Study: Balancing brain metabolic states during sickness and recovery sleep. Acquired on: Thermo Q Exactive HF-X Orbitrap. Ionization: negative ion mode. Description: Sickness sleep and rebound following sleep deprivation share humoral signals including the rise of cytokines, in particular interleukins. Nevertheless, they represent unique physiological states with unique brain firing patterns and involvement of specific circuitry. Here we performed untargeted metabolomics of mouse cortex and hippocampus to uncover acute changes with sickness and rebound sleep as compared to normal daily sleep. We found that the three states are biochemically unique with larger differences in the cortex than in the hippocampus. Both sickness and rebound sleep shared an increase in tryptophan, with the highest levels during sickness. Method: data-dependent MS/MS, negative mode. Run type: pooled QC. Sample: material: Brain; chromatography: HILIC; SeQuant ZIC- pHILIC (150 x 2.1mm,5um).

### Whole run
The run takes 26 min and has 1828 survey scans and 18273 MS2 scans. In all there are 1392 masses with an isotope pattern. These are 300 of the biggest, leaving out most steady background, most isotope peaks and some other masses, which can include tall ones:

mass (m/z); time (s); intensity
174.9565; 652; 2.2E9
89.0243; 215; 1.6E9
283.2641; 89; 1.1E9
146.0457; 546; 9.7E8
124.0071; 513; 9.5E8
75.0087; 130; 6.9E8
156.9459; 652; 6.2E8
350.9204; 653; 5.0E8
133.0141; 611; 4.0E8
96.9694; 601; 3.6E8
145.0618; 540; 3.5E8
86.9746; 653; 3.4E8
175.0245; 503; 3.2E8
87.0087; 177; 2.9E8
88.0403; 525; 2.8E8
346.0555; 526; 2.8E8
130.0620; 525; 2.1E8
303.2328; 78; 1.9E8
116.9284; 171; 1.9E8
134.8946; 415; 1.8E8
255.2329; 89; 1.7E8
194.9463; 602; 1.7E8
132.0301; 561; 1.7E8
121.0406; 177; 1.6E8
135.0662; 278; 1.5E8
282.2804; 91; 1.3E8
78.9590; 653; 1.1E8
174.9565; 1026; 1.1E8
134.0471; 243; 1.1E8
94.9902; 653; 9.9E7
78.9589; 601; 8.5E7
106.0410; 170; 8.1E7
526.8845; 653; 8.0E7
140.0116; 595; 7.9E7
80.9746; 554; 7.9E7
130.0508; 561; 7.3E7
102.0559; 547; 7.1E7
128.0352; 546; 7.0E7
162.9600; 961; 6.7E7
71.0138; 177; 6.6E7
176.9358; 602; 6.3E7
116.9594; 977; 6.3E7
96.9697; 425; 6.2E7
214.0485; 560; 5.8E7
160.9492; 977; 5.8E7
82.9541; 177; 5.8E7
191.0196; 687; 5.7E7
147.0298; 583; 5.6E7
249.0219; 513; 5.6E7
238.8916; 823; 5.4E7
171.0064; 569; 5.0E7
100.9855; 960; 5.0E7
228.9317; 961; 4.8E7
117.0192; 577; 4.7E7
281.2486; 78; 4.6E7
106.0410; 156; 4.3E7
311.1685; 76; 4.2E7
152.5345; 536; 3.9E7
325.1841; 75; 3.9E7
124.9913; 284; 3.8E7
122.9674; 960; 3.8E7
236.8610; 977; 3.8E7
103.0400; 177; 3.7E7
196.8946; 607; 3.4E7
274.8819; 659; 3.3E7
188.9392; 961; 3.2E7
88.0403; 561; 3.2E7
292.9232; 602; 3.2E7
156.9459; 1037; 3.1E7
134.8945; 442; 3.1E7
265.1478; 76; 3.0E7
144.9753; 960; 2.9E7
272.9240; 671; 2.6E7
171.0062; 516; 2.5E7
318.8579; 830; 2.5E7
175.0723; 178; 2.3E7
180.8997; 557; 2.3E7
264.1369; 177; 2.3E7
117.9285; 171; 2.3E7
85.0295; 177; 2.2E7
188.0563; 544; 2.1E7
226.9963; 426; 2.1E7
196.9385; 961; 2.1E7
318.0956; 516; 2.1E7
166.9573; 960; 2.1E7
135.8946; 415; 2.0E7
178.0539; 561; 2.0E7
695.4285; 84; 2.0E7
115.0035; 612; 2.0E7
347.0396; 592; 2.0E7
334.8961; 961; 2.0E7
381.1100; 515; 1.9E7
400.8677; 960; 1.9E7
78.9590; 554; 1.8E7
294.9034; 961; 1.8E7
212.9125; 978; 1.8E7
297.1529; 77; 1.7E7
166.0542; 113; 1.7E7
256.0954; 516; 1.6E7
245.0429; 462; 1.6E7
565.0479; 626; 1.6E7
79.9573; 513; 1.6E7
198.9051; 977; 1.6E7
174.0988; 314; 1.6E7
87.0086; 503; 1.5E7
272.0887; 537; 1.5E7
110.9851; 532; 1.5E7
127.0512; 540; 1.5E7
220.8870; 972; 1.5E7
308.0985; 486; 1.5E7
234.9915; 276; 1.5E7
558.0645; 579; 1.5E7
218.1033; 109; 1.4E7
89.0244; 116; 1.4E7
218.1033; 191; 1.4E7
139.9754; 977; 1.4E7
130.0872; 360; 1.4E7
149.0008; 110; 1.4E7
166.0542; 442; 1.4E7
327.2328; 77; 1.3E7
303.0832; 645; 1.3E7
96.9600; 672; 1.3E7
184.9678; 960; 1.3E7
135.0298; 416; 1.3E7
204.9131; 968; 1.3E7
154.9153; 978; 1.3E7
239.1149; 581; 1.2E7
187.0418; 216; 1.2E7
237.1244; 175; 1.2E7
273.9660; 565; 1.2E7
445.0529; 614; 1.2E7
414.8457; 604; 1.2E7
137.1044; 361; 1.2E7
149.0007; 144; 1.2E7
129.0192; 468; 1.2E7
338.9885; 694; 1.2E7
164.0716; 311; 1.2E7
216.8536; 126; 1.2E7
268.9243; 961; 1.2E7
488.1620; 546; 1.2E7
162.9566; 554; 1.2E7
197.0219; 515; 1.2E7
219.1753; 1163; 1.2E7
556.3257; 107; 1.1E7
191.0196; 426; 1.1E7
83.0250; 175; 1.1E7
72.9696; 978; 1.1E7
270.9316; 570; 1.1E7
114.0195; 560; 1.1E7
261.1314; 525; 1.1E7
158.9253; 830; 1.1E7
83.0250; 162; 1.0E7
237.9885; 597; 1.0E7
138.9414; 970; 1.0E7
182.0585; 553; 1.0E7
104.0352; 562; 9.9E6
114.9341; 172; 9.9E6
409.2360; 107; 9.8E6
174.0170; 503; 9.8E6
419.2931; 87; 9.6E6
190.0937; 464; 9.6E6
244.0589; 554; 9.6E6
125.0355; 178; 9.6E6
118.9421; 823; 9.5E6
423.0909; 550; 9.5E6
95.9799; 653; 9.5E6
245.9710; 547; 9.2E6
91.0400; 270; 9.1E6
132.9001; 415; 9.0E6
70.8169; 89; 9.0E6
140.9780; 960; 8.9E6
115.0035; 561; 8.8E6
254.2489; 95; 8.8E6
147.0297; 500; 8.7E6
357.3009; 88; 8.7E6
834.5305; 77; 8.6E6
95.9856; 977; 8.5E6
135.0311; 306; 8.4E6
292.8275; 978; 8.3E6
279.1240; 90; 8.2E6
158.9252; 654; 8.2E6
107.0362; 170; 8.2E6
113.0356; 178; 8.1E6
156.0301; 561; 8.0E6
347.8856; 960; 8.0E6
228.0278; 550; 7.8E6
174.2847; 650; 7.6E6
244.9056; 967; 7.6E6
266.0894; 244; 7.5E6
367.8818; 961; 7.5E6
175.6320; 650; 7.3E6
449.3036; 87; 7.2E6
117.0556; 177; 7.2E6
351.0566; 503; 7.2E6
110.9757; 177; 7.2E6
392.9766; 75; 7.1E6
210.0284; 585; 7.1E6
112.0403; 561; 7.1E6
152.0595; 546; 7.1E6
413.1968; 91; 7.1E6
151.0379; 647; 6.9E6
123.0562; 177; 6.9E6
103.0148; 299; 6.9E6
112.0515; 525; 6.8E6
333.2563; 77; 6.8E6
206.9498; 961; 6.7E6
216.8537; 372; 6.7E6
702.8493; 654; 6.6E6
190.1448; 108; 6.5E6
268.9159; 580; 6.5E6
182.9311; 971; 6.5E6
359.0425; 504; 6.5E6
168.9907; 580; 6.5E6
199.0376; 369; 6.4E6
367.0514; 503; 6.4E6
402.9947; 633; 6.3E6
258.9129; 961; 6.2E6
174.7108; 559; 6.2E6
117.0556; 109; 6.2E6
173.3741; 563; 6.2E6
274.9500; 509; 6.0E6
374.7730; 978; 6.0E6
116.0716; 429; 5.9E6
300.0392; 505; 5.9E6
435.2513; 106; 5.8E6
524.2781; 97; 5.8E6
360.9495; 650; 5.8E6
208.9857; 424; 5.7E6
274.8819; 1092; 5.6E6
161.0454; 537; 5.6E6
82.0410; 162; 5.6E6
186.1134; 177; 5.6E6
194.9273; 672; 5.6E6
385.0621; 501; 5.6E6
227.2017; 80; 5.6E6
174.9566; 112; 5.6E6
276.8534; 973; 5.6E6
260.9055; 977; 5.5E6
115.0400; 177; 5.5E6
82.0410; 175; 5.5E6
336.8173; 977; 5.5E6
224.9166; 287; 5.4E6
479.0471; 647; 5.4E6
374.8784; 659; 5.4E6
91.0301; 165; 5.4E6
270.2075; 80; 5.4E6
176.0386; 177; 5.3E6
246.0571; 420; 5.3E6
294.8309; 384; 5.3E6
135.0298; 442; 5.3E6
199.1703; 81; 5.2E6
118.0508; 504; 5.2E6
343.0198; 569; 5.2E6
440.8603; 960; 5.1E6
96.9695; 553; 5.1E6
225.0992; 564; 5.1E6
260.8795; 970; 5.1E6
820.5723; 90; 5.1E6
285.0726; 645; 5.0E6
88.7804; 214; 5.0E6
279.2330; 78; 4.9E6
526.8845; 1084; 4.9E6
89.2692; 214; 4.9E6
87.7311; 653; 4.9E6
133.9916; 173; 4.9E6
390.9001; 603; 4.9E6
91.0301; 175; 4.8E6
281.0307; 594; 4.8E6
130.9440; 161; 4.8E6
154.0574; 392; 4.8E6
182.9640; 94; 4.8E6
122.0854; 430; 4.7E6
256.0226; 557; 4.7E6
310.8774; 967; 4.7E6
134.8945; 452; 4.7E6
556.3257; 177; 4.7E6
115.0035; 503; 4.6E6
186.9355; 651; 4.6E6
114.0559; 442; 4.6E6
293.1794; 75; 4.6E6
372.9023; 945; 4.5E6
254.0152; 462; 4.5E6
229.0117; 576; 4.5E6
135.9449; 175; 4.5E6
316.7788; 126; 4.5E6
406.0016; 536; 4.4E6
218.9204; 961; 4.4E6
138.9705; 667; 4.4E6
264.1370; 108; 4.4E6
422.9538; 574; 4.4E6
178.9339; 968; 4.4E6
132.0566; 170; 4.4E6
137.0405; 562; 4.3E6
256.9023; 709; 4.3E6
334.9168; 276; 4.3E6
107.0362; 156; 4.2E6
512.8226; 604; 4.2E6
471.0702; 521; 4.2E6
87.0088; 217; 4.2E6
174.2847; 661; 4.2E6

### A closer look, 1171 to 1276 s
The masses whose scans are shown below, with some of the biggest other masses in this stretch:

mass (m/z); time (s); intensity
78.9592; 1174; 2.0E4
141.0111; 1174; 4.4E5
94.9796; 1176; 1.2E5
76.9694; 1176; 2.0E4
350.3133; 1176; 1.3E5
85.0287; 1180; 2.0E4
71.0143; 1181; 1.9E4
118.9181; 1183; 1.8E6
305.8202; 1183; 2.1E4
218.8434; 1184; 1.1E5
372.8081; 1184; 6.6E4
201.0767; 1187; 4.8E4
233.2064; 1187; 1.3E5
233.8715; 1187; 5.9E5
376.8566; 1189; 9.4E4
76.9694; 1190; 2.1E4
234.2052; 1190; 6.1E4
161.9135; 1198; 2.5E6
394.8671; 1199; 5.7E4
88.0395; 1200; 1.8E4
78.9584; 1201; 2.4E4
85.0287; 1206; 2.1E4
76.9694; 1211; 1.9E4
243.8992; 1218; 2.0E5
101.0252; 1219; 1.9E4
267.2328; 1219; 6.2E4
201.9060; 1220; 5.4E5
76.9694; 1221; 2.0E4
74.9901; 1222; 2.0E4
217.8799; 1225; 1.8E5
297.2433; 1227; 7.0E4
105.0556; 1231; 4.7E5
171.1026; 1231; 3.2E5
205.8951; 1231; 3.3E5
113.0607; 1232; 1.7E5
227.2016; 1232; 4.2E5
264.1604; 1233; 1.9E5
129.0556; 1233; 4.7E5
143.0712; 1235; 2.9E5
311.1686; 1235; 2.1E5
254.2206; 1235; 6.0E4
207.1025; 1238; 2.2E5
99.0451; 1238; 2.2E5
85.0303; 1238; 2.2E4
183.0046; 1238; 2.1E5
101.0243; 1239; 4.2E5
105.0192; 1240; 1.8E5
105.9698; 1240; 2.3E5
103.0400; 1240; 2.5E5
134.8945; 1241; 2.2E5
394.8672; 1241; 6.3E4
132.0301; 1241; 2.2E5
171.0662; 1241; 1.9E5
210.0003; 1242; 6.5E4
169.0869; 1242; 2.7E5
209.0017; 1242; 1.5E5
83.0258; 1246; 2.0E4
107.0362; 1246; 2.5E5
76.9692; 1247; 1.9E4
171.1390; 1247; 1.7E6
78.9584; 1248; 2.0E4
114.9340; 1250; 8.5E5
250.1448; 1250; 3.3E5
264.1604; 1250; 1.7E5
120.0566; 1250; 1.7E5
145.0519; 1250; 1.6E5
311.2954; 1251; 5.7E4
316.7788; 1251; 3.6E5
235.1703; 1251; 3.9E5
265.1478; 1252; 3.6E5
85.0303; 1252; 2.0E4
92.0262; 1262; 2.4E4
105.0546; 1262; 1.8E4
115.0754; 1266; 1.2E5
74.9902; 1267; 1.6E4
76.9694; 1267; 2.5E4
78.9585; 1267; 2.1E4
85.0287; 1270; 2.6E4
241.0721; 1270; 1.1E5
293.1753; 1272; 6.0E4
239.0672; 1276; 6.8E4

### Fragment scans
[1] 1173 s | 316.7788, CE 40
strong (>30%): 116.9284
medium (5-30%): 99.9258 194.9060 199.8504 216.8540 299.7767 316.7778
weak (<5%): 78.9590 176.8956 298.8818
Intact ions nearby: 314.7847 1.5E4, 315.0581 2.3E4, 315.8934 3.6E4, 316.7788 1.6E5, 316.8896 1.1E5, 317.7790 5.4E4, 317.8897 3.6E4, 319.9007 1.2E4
Reads as inorganic or metal-containing ion. Estimated probability 0.80.

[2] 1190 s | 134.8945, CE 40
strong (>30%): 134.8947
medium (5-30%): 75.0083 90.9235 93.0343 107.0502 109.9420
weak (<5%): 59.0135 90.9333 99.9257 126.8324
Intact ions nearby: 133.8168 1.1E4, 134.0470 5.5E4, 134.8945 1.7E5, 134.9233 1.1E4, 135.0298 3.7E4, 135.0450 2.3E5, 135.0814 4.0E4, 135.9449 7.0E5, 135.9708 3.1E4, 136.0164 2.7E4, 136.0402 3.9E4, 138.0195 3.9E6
Unassigned. The spectrum may be mixed.

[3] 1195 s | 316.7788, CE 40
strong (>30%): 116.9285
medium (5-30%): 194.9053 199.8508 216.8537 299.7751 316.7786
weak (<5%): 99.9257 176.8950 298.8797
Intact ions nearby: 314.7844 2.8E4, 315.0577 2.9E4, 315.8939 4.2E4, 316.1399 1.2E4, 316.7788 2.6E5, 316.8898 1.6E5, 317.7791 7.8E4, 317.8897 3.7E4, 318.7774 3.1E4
Reads as inorganic or metal-containing ion. Estimated probability 0.80.

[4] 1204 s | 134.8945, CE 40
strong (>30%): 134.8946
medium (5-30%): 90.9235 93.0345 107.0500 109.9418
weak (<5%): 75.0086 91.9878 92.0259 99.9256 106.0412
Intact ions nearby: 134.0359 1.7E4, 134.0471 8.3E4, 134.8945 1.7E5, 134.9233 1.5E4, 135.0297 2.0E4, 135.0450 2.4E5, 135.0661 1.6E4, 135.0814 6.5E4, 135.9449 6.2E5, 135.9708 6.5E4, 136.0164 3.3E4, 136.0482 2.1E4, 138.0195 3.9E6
No annotation. The spectrum may be mixed.

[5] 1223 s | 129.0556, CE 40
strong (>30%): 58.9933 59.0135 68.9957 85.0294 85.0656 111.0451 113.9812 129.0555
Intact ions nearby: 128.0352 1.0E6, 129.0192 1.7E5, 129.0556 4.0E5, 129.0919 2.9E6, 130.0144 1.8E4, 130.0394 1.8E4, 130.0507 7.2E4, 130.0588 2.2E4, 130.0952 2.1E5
Best ion formula, uncertain: C6H9O3-. Estimated probability 0.77. The spectrum may be mixed.
Annotated peaks:
  m/z 129.0555 precursor
  m/z 111.0451 C6H7O2- loss of H2O
  m/z 85.0656 C5H9O- loss of CO2
  m/z 85.0294 C4H5O2- loss of C2H4O
  m/z 59.0135 C2H3O2- loss of C4H6O

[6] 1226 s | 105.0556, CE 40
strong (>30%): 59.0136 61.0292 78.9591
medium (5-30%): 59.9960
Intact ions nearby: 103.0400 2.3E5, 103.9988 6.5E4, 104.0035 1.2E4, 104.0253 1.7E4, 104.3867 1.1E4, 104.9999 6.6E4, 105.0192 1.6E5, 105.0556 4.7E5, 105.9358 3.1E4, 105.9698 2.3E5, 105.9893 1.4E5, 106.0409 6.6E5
Tentatively Diethylene glycol, OCCOCCO or a related isomer (C4H10O3, [M-H]-). Estimated probability 0.51.
Annotated peaks:
  m/z 61.0292 C2H5O2- loss of C2H4O
  m/z 59.0136 C2H3O2- loss of C2H6O
Candidates for C4H10O3 [M-H]-, with the chance of each:
  47% Diethylene glycol, OCCOCCO
  53% something else

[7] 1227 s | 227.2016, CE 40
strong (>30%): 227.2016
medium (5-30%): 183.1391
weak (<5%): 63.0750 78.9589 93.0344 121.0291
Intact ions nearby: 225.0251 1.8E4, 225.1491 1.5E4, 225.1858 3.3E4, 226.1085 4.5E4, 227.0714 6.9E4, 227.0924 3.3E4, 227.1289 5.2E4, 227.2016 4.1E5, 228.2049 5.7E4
C14H27O2-; most likely C14H28O2 as [M-H]-. No structure assigned.

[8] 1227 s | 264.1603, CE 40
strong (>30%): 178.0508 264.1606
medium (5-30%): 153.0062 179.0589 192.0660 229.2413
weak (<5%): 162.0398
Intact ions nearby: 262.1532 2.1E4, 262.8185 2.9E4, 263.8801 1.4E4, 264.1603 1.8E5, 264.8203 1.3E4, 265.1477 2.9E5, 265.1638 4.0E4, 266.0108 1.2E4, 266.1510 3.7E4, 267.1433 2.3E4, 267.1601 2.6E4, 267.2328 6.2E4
C15H22NO3-; most likely C15H23NO3 as [M-H]-. No structure assigned. Estimated probability 0.98.
Annotated peaks:
  m/z 264.1606 precursor
  m/z 192.0660 C10H10NO3- loss of C5H12
  m/z 179.0589 C9H9NO3-•
  m/z 178.0508 C9H8NO3- loss of C6H14

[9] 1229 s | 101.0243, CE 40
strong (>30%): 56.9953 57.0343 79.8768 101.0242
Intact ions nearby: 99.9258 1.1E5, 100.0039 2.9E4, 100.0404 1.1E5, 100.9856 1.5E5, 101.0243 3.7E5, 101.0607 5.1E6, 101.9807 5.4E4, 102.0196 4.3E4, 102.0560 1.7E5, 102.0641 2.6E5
Ion formula C4H5O3-; adduct and structure open. The spectrum may be mixed.

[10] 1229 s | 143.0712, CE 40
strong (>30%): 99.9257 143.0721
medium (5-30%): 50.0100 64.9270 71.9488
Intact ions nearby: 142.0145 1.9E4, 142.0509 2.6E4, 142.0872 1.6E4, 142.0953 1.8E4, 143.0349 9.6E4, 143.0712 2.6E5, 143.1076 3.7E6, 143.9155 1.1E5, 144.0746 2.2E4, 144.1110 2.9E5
Ion formula C7H11O3-; adduct and structure open. The spectrum may be mixed.

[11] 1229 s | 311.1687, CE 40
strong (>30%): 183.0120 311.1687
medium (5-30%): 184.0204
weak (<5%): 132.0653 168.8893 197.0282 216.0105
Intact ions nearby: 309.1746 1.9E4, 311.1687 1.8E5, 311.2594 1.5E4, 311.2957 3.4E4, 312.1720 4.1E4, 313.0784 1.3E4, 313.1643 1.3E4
Ion formula C17H27O3S-; adduct and structure open. Estimated probability 1.00. Class: Benzene and substituted derivatives.
Annotated peaks:
  m/z 311.1687 precursor
  m/z 197.0282 C9H9O3S- loss of C8H18
  m/z 184.0204 C8H8O3S-•
  m/z 183.0120 C8H7O3S- loss of C9H20

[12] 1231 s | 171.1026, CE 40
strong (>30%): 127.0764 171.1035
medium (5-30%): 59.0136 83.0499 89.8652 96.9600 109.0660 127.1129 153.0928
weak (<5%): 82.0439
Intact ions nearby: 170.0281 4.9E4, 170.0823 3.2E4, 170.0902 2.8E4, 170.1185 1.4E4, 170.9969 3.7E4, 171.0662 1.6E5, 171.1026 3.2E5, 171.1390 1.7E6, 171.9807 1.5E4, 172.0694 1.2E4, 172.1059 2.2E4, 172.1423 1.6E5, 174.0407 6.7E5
Ion formula C9H15O3-; adduct and structure open. Estimated probability 0.99.
Annotated peaks:
  m/z 171.1035 precursor
  m/z 153.0928 C9H13O2- loss of H2O
  m/z 127.1129 C8H15O- loss of CO2
  m/z 127.0764 C7H11O2- loss of C2H4O
  m/z 109.0660 C7H9O- loss of C2H6O2
  m/z 83.0499 C5H7O- loss of C4H8O2
  m/z 59.0136 C2H3O2- loss of C7H12O

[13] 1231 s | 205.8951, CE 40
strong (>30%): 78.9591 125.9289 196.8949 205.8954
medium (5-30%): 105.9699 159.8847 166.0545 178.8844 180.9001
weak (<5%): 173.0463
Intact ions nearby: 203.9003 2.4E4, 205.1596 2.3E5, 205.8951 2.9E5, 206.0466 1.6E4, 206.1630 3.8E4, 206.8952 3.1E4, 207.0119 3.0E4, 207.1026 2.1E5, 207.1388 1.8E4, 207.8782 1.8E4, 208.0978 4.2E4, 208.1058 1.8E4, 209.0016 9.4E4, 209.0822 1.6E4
Reads as inorganic or metal-containing ion. Estimated probability 0.80.

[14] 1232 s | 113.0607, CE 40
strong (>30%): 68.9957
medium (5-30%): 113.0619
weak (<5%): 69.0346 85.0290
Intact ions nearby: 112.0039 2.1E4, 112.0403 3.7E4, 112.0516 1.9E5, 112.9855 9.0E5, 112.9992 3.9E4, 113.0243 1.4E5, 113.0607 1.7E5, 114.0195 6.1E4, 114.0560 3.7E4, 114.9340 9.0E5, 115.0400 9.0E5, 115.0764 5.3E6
C6H9O2-; most likely C6H10O2 as [M-H]-. No structure assigned. Much of the strong signal is not assigned to this ion. The spectrum may be mixed.

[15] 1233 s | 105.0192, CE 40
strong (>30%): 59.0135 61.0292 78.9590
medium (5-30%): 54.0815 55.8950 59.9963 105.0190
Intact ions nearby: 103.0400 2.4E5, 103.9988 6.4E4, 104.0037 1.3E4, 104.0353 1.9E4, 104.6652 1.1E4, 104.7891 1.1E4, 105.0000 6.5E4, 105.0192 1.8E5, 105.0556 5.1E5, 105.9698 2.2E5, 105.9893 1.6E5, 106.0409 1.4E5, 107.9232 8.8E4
Ion formula C3H5O4-; adduct and structure open. Estimated probability 1.00.
Annotated peaks:
  m/z 105.0190 precursor
  m/z 61.0292 C2H5O2- loss of CO2
  m/z 59.0135 C2H3O2- loss of CH2O2

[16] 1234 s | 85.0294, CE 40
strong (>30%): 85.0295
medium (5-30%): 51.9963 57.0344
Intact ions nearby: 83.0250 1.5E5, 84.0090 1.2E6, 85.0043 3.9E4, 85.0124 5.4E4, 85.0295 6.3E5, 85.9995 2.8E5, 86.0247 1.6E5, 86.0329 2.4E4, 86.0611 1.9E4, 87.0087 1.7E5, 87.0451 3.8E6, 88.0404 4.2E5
Ion formula C4H5O2-; adduct and structure open. Another ion of the same compound would help confirm this. Estimated probability 0.98.
Annotated peaks:
  m/z 85.0295 precursor
  m/z 57.0344 C3H5O- loss of CO
  m/z 51.9963 C3O-•

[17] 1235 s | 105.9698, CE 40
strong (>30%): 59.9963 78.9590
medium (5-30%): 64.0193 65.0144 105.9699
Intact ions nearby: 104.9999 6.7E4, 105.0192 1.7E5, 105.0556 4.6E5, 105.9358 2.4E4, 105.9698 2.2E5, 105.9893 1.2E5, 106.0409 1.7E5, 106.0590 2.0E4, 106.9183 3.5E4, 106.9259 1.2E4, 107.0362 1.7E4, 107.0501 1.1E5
Ion formula CHNO3P-; adduct and structure open. Another ion of the same compound would help confirm this. Estimated probability 0.97.
Annotated peaks:
  m/z 105.9699 precursor
  m/z 78.9590 O3P- loss of HCN

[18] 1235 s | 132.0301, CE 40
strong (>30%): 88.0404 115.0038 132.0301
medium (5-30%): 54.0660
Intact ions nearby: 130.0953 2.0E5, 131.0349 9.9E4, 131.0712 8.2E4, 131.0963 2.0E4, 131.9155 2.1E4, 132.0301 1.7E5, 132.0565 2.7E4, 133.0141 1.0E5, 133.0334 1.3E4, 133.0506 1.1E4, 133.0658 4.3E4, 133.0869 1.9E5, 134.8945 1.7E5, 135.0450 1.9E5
Ion formula C4H6NO4-; adduct and structure open. Estimated probability 1.00.
Annotated peaks:
  m/z 132.0301 precursor
  m/z 115.0038 C4H3O4- loss of NH3
  m/z 88.0404 C3H6NO2- loss of CO2

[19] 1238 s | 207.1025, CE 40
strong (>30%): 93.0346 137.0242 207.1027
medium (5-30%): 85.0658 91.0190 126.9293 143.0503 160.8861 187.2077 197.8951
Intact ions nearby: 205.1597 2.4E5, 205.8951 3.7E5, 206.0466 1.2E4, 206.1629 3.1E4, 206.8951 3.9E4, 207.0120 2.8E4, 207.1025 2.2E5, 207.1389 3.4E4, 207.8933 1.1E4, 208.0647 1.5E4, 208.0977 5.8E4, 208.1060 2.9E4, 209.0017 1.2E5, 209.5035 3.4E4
C12H15O3-; most likely C12H16O3 as [M-H]-. No structure assigned. Estimated probability 1.00.
Annotated peaks:
  m/z 207.1027 precursor
  m/z 143.0503 C10H7O-
  m/z 137.0242 C7H5O3- loss of C5H10
  m/z 93.0346 C6H5O- loss of C6H10O2
  m/z 85.0658 C5H9O- loss of C7H6O2
Candidates for C12H16O3 [M-H]-, with the chance of each:
  36% Isoamyl salicylate, CC(C)CCOC(=O)c1ccccc1O
  21% Amyl salicylate, CCCCCOC(=O)c1ccccc1O
  4% 2-methylbutyl 2-hydroxybenzoate, CCC(C)COC(=O)c1ccccc1O
  39% something else

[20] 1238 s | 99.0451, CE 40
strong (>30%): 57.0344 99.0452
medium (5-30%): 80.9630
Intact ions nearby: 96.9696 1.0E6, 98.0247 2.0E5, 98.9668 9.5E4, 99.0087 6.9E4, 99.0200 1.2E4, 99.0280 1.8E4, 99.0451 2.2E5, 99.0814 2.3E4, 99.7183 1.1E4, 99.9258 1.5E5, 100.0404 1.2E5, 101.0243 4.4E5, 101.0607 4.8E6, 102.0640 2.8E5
C5H7O2-; most likely C5H8O2 as [M-H]-. No structure assigned. Estimated probability 0.97.
Annotated peaks:
  m/z 99.0452 precursor
  m/z 57.0344 C3H5O- loss of C2H2O

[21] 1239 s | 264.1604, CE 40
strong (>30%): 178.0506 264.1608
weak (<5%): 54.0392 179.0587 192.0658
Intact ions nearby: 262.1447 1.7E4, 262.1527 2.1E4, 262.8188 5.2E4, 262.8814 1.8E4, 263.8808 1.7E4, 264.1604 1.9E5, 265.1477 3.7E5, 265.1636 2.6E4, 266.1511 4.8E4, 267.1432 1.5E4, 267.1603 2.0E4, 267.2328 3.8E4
C15H22NO3-; most likely C15H23NO3 as [M-H]-. No structure assigned. Estimated probability 0.99.
Annotated peaks:
  m/z 264.1608 precursor
  m/z 192.0658 C10H10NO3- loss of C5H12
  m/z 178.0506 C9H8NO3- loss of C6H14

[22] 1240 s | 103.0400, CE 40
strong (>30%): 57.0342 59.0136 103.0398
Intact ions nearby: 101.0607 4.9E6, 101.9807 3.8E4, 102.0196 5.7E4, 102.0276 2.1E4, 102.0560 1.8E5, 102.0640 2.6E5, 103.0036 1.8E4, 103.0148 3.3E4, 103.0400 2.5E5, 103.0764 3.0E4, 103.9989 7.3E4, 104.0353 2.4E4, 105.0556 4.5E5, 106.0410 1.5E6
Ion formula C4H7O3-; adduct and structure open. Estimated probability 1.00.
Annotated peaks:
  m/z 103.0398 precursor
  m/z 59.0136 C2H3O2- loss of C2H4O
  m/z 57.0342 C3H5O- loss of CH2O2

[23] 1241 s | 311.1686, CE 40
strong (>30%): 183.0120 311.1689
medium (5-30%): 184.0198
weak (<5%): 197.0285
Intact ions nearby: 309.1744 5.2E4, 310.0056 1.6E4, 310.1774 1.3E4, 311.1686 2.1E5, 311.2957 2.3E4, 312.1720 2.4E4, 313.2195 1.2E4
Ion formula C17H27O3S-; adduct and structure open. Estimated probability 1.00. Class: Benzene and substituted derivatives.
Annotated peaks:
  m/z 311.1689 precursor
  m/z 197.0285 C9H9O3S- loss of C8H18
  m/z 184.0198 C8H8O3S-•
  m/z 183.0120 C8H7O3S- loss of C9H20

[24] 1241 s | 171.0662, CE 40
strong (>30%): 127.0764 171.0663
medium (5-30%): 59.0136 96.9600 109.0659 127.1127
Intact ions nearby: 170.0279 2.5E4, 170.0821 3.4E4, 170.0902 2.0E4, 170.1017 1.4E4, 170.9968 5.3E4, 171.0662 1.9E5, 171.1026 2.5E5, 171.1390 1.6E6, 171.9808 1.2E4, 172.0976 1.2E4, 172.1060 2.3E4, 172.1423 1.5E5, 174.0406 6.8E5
Ion formula C8H11O4-; adduct and structure open. Estimated probability 1.00.
Annotated peaks:
  m/z 171.0663 precursor
  m/z 127.0764 C7H11O2- loss of CO2
  m/z 109.0659 C7H9O- loss of CH2O3
  m/z 59.0136 C2H3O2- loss of C6H8O2

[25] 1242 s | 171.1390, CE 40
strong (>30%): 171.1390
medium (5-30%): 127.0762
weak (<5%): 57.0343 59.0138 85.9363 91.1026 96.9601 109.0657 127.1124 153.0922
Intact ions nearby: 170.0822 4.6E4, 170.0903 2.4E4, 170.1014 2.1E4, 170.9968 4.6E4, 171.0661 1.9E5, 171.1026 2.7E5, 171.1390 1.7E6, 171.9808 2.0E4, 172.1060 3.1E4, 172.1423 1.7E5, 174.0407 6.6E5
C10H19O2-; most likely C10H20O2 as [M-H]-. No structure assigned. Estimated probability 0.95.
Annotated peaks:
  m/z 171.1390 precursor
  m/z 127.1124 C8H15O- loss of C2H4O
  m/z 127.0762 C7H11O2- loss of C3H8
  m/z 109.0657 C7H9O-
  m/z 59.0138 C2H3O2- loss of C8H16
  m/z 57.0343 C3H5O- loss of C7H14O

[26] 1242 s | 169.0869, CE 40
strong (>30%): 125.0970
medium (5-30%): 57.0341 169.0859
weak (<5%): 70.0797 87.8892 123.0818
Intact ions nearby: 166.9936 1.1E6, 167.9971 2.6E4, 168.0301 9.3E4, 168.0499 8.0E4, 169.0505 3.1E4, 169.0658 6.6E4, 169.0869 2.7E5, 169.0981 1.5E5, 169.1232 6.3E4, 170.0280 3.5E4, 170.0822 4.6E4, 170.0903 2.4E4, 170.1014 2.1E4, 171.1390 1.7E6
C9H13O3-; most likely C9H14O3 as [M-H]-. No structure assigned. Estimated probability 0.91.
Annotated peaks:
  m/z 169.0859 precursor
  m/z 125.0970 C8H13O- loss of CO2
  m/z 57.0341 C3H5O- loss of C6H8O2
Candidates for C9H14O3 [M-H]-, with the chance of each:
  10% 2,3,5-trimethyl-4-oxocyclopentane-1-carboxylic acid, CC1C(=O)C(C)C(C(=O)O)C1C
  7% 1,3,3-trimethyl-2-oxabicyclo[2.1.1]hexane-4-carboxylic acid, CC12CC(C(=O)O)(C1)C(C)(C)O2
  5% 5-hydroxy-5-pentylfuran-2-one, CCCCCC1(O)C=CC(=O)O1
  4% 4-acetylcyclohexane-1-carboxylic acid, CC(=O)C1CCC(C(=O)O)CC1
  74% something else

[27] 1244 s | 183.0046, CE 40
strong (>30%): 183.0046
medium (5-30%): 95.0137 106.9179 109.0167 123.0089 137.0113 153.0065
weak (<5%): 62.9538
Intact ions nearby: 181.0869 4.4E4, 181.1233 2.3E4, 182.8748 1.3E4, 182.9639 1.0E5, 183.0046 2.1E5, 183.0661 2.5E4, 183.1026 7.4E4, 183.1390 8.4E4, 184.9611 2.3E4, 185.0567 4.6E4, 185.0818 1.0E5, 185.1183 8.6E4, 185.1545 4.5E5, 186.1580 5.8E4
C6H4N2O5, seen as [M-H]-. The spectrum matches 2,4-Dinitrophenol, c1([N+](=O)[O-])cc([N+](=O)[O-])ccc1O (MSI level 2). Stereochemistry is not determined.
Annotated peaks:
  m/z 183.0046 precursor
  m/z 109.0167 C5H3NO2-•
  m/z 95.0137 C5H3O2- loss of CN2O3

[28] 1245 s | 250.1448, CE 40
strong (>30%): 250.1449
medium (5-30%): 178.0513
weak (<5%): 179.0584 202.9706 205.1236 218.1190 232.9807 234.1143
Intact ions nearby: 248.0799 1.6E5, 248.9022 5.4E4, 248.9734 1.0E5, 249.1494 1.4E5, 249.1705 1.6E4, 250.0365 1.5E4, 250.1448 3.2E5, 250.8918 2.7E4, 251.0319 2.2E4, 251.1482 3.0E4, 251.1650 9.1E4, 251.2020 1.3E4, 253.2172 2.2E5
C14H20NO3-; most likely C14H21NO3 as [M-H]-. No structure assigned. Estimated probability 0.92.
Annotated peaks:
  m/z 250.1449 precursor
  m/z 234.1143 C13H16NO3- loss of CH4
  m/z 218.1190 C13H16NO2- loss of CH4O
  m/z 205.1236 C13H17O2- loss of CH3NO
  m/z 179.0584 C9H9NO3-•
  m/z 178.0513 C9H8NO3- loss of C5H12

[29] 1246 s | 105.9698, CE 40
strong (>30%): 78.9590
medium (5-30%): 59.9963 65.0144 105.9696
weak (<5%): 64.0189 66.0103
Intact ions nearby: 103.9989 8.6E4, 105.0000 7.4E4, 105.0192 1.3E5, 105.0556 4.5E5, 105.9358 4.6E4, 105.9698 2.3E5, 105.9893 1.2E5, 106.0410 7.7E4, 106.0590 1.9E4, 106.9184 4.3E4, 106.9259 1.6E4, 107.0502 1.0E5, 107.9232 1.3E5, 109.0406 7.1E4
Ion formula CHNO3P-; adduct and structure open. Another ion of the same compound would help confirm this. Estimated probability 0.97.
Annotated peaks:
  m/z 105.9696 precursor
  m/z 78.9590 O3P- loss of HCN

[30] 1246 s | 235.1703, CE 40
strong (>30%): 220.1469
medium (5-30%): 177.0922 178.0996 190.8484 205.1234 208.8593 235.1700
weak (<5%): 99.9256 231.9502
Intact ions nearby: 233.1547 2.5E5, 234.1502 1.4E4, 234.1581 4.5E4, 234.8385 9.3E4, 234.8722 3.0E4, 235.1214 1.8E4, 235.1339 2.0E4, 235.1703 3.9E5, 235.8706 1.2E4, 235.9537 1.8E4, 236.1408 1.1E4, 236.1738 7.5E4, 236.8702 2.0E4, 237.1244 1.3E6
C15H23O2-; most likely C15H24O2 as [M-H]-. No structure assigned. Estimated probability 1.00. Class: Phenols.
Annotated peaks:
  m/z 235.1700 precursor
  m/z 220.1469 C14H20O2-•
  m/z 205.1234 C13H17O2- loss of C2H6
  m/z 177.0922 C11H13O2- loss of C4H10
Candidates for C15H24O2 [M-H]-, with the chance of each:
  31% 2,6-di-tert-butyl-4-methoxyphenol, COc1cc(C(C)(C)C)c(O)c(C(C)(C)C)c1
  16% 2,5-Di-tert-butyl-4-methoxyphenol, COc1cc(C(C)(C)C)c(O)cc1C(C)(C)C
  53% something else

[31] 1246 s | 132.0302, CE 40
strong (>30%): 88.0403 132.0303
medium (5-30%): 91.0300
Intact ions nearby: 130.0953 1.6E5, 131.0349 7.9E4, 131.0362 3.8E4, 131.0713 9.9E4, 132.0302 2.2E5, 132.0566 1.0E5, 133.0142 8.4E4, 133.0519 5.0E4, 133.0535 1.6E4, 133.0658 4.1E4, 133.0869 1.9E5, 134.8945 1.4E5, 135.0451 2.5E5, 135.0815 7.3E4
Ion formula C4H6NO4-; adduct and structure open. Estimated probability 1.00.
Annotated peaks:
  m/z 132.0303 precursor
  m/z 88.0403 C3H6NO2- loss of CO2

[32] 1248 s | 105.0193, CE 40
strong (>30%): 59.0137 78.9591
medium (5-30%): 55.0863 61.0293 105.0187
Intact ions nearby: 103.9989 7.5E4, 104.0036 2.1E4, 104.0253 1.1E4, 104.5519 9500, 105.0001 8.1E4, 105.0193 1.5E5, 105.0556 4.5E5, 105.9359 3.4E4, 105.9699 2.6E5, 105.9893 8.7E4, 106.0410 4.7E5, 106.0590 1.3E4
Ion formula C3H5O4-; adduct and structure open. Estimated probability 1.00.
Annotated peaks:
  m/z 105.0187 precursor
  m/z 61.0293 C2H5O2- loss of CO2
  m/z 59.0137 C2H3O2- loss of CH2O2

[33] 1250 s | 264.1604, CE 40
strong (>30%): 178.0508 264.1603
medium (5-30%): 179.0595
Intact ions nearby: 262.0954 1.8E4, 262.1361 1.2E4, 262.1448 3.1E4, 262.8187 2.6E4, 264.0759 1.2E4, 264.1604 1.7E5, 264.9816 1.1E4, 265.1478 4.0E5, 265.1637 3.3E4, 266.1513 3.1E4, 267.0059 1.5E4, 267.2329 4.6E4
C15H22NO3-; most likely C15H23NO3 as [M-H]-. No structure assigned. Estimated probability 0.99.
Annotated peaks:
  m/z 264.1603 precursor
  m/z 179.0595 C9H9NO3-•
  m/z 178.0508 C9H8NO3- loss of C6H14

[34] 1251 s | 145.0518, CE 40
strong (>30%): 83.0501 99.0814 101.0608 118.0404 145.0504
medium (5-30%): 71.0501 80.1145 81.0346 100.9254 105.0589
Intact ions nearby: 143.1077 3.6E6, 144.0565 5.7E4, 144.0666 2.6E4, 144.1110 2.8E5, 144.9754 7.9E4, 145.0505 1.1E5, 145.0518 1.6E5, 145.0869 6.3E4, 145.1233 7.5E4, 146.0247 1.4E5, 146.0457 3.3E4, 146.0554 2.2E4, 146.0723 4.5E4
Ion formula C6H9O4-; adduct and structure open. Estimated probability 0.92.
Annotated peaks:
  m/z 145.0504 precursor
  m/z 101.0608 C5H9O2- loss of CO2
  m/z 83.0501 C5H7O- loss of CH2O3
  m/z 81.0346 C5H5O- loss of CH2O2 + H2O
  m/z 71.0501 C4H7O- loss of C2H2O3

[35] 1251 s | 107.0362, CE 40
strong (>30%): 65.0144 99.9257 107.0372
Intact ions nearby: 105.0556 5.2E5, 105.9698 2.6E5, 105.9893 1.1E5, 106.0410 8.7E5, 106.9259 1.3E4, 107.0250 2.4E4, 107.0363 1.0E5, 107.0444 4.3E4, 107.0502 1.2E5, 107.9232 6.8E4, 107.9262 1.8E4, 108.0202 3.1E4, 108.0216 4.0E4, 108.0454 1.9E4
C4H3N4-; most likely C4H4N4 as [M-H]-. No structure assigned. Estimated probability 0.98.
Annotated peaks:
  m/z 107.0372 precursor
  m/z 65.0144 C3HN2- loss of CH2N2

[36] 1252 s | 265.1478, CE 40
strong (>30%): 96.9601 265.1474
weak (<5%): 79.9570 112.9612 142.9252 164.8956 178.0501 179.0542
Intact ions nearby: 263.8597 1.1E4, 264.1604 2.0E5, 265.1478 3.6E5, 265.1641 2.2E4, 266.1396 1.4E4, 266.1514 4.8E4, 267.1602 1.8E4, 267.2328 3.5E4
C12H25O4S-; most likely C12H26O4S as [M-H]-. No structure assigned. Estimated probability 0.91.
Annotated peaks:
  m/z 265.1474 precursor
  m/z 96.9601 HO4S- loss of C12H24

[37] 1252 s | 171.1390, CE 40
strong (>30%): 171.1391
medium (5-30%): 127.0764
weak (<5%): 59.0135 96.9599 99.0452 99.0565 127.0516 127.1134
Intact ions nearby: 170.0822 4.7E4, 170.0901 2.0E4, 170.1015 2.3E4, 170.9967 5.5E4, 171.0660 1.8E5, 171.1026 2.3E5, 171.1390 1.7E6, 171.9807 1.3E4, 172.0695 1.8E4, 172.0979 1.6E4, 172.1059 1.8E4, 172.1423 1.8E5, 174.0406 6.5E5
C10H19O2-; most likely C10H20O2 as [M-H]-. No structure assigned. Estimated probability 0.96.
Annotated peaks:
  m/z 171.1391 precursor
  m/z 127.1134 C8H15O- loss of C2H4O
  m/z 127.0764 C7H11O2- loss of C3H8
  m/z 99.0452 C5H7O2- loss of C5H12
  m/z 59.0135 C2H3O2- loss of C8H16

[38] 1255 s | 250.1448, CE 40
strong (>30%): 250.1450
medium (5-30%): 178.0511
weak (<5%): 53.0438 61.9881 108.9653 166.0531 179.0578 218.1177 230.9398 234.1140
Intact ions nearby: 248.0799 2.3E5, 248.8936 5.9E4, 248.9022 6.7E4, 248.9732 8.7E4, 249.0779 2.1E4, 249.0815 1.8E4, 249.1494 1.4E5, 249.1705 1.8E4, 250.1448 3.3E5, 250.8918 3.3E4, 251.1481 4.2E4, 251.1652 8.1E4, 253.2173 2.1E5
Ion formula C14H20NO3-; adduct and structure open. Estimated probability 0.97.
Annotated peaks:
  m/z 250.1450 precursor
  m/z 234.1140 C13H16NO3- loss of CH4
  m/z 218.1177 C13H16NO2- loss of CH4O
  m/z 179.0578 C9H9NO3-•
  m/z 178.0511 C9H8NO3- loss of C5H12

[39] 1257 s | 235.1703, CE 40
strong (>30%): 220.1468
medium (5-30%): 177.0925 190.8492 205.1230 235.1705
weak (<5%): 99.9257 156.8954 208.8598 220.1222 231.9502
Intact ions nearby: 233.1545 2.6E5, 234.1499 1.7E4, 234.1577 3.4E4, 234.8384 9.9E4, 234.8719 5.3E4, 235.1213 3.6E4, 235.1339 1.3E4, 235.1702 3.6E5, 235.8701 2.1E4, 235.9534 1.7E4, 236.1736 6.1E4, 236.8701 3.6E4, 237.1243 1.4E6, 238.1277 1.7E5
C15H23O2-; most likely C15H24O2 as [M-H]-. No structure assigned. Estimated probability 1.00.
Annotated peaks:
  m/z 235.1705 precursor
  m/z 220.1468 C14H20O2-•
  m/z 205.1230 C13H17O2- loss of C2H6
  m/z 177.0925 C11H13O2- loss of C4H10
Candidates for C15H24O2 [M-H]-, with the chance of each:
  31% 2,6-di-tert-butyl-4-methoxyphenol, COc1cc(C(C)(C)C)c(O)c(C(C)(C)C)c1
  16% 2,5-Di-tert-butyl-4-methoxyphenol, COc1cc(C(C)(C)C)c(O)cc1C(C)(C)C
  53% something else

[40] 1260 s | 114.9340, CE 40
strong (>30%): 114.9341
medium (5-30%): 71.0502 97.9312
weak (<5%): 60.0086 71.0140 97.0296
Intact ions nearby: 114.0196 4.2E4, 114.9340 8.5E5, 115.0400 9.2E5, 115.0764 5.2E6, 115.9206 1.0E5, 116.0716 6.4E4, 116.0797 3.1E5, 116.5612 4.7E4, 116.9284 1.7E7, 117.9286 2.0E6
No annotation. The spectrum may be mixed.

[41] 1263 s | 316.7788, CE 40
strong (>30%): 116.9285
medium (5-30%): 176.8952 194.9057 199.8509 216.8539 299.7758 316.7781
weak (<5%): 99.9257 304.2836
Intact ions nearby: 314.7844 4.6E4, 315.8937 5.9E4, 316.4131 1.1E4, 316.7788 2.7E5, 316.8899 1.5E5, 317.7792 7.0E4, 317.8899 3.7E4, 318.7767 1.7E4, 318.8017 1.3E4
Reads as inorganic or metal-containing ion. Estimated probability 0.80.

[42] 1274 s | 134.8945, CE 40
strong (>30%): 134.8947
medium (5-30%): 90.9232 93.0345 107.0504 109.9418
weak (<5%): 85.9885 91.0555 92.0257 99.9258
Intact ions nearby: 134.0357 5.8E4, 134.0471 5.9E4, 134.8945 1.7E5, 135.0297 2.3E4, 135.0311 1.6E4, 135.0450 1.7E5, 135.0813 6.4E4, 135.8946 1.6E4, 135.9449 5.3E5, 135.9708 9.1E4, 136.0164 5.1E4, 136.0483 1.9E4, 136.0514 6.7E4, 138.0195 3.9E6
Unknown. The spectrum may be mixed.

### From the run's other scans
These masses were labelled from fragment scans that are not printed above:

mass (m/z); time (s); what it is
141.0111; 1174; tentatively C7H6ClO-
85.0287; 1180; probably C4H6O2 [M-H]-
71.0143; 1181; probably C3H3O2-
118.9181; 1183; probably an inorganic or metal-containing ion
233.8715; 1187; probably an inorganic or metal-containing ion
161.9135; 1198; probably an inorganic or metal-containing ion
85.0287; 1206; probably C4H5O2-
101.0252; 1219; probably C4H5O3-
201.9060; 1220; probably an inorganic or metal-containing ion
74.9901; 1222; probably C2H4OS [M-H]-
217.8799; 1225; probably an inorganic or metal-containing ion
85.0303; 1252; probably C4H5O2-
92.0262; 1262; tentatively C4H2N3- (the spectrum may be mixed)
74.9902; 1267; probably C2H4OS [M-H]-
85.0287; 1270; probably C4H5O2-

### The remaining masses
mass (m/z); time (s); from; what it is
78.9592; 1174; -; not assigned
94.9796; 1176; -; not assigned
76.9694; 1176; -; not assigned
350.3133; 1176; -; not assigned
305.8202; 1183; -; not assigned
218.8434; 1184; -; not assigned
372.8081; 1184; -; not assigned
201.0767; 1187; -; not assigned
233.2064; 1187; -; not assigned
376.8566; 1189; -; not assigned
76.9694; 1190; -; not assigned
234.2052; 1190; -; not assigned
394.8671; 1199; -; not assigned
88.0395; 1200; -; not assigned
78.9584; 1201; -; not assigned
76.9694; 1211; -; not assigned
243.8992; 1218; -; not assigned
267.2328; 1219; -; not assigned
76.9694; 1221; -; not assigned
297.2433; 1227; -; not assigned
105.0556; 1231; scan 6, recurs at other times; tentatively Diethylene glycol or an isomer, C4H10O3 [M-H]-, usually a lab contaminant (perhaps background, or a peak's tail)
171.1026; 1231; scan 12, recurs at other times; C9H15O3- (perhaps background, or a peak's tail)
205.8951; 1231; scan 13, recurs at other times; probably an inorganic or metal-containing ion (perhaps background, or a peak's tail)
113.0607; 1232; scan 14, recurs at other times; probably C6H10O2 [M-H]- (the spectrum may be mixed) (perhaps background, or a peak's tail)
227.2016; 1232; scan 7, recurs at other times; probably C14H28O2 [M-H]- (perhaps background, or a peak's tail)
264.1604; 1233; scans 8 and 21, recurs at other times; probably C15H23NO3 [M-H]- (perhaps background, or a peak's tail)
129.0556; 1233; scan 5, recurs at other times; tentatively C6H9O3- (the spectrum may be mixed) (perhaps background, or a peak's tail)
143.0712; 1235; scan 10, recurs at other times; probably C7H11O3- (the spectrum may be mixed) (perhaps background, or a peak's tail)
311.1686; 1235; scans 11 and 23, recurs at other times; C17H27O3S- (perhaps background, or a peak's tail)
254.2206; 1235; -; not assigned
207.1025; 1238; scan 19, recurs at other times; probably C12H16O3 [M-H]- (perhaps background, or a peak's tail)
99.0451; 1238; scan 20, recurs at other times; probably C5H8O2 [M-H]- (perhaps background, or a peak's tail)
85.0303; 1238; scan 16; probably C4H5O2-
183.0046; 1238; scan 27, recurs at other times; putatively 2,4-Dinitrophenol, C6H4N2O5 [M-H]- (perhaps background, or a peak's tail)
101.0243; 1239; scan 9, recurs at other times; probably C4H5O3- (the spectrum may be mixed) (perhaps background, or a peak's tail)
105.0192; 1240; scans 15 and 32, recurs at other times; C3H5O4- (perhaps background, or a peak's tail)
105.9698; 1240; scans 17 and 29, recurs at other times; probably CHNO3P- (perhaps background, or a peak's tail)
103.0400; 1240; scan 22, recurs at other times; C4H7O3- (perhaps background, or a peak's tail)
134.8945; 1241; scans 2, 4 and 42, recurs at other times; not assigned (perhaps background, or a peak's tail)
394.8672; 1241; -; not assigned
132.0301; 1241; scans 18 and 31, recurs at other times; C4H6NO4- (perhaps background, or a peak's tail)
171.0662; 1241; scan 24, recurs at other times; C8H11O4- (perhaps background, or a peak's tail)
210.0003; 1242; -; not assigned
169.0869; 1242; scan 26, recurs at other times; probably C9H14O3 [M-H]- (perhaps background, or a peak's tail)
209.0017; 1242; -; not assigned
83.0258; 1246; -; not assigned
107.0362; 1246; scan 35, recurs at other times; probably C4H4N4 [M-H]- (perhaps background, or a peak's tail)
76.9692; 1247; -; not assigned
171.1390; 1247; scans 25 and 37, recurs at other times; probably C10H20O2 [M-H]- (perhaps background, or a peak's tail)
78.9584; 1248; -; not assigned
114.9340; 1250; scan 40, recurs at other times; not assigned (perhaps background, or a peak's tail)
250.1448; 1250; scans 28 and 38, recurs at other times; probably C14H21NO3 [M-H]- (perhaps background, or a peak's tail)
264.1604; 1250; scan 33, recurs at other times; probably C15H23NO3 [M-H]- (perhaps background, or a peak's tail)
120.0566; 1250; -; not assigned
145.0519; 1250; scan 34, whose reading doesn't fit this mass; not assigned
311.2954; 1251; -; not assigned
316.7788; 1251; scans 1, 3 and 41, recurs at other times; probably an inorganic or metal-containing ion (perhaps background, or a peak's tail)
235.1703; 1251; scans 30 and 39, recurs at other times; probably C15H24O2 [M-H]- (perhaps background, or a peak's tail)
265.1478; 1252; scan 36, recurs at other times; probably C12H26O4S [M-H]- (perhaps background, or a peak's tail)
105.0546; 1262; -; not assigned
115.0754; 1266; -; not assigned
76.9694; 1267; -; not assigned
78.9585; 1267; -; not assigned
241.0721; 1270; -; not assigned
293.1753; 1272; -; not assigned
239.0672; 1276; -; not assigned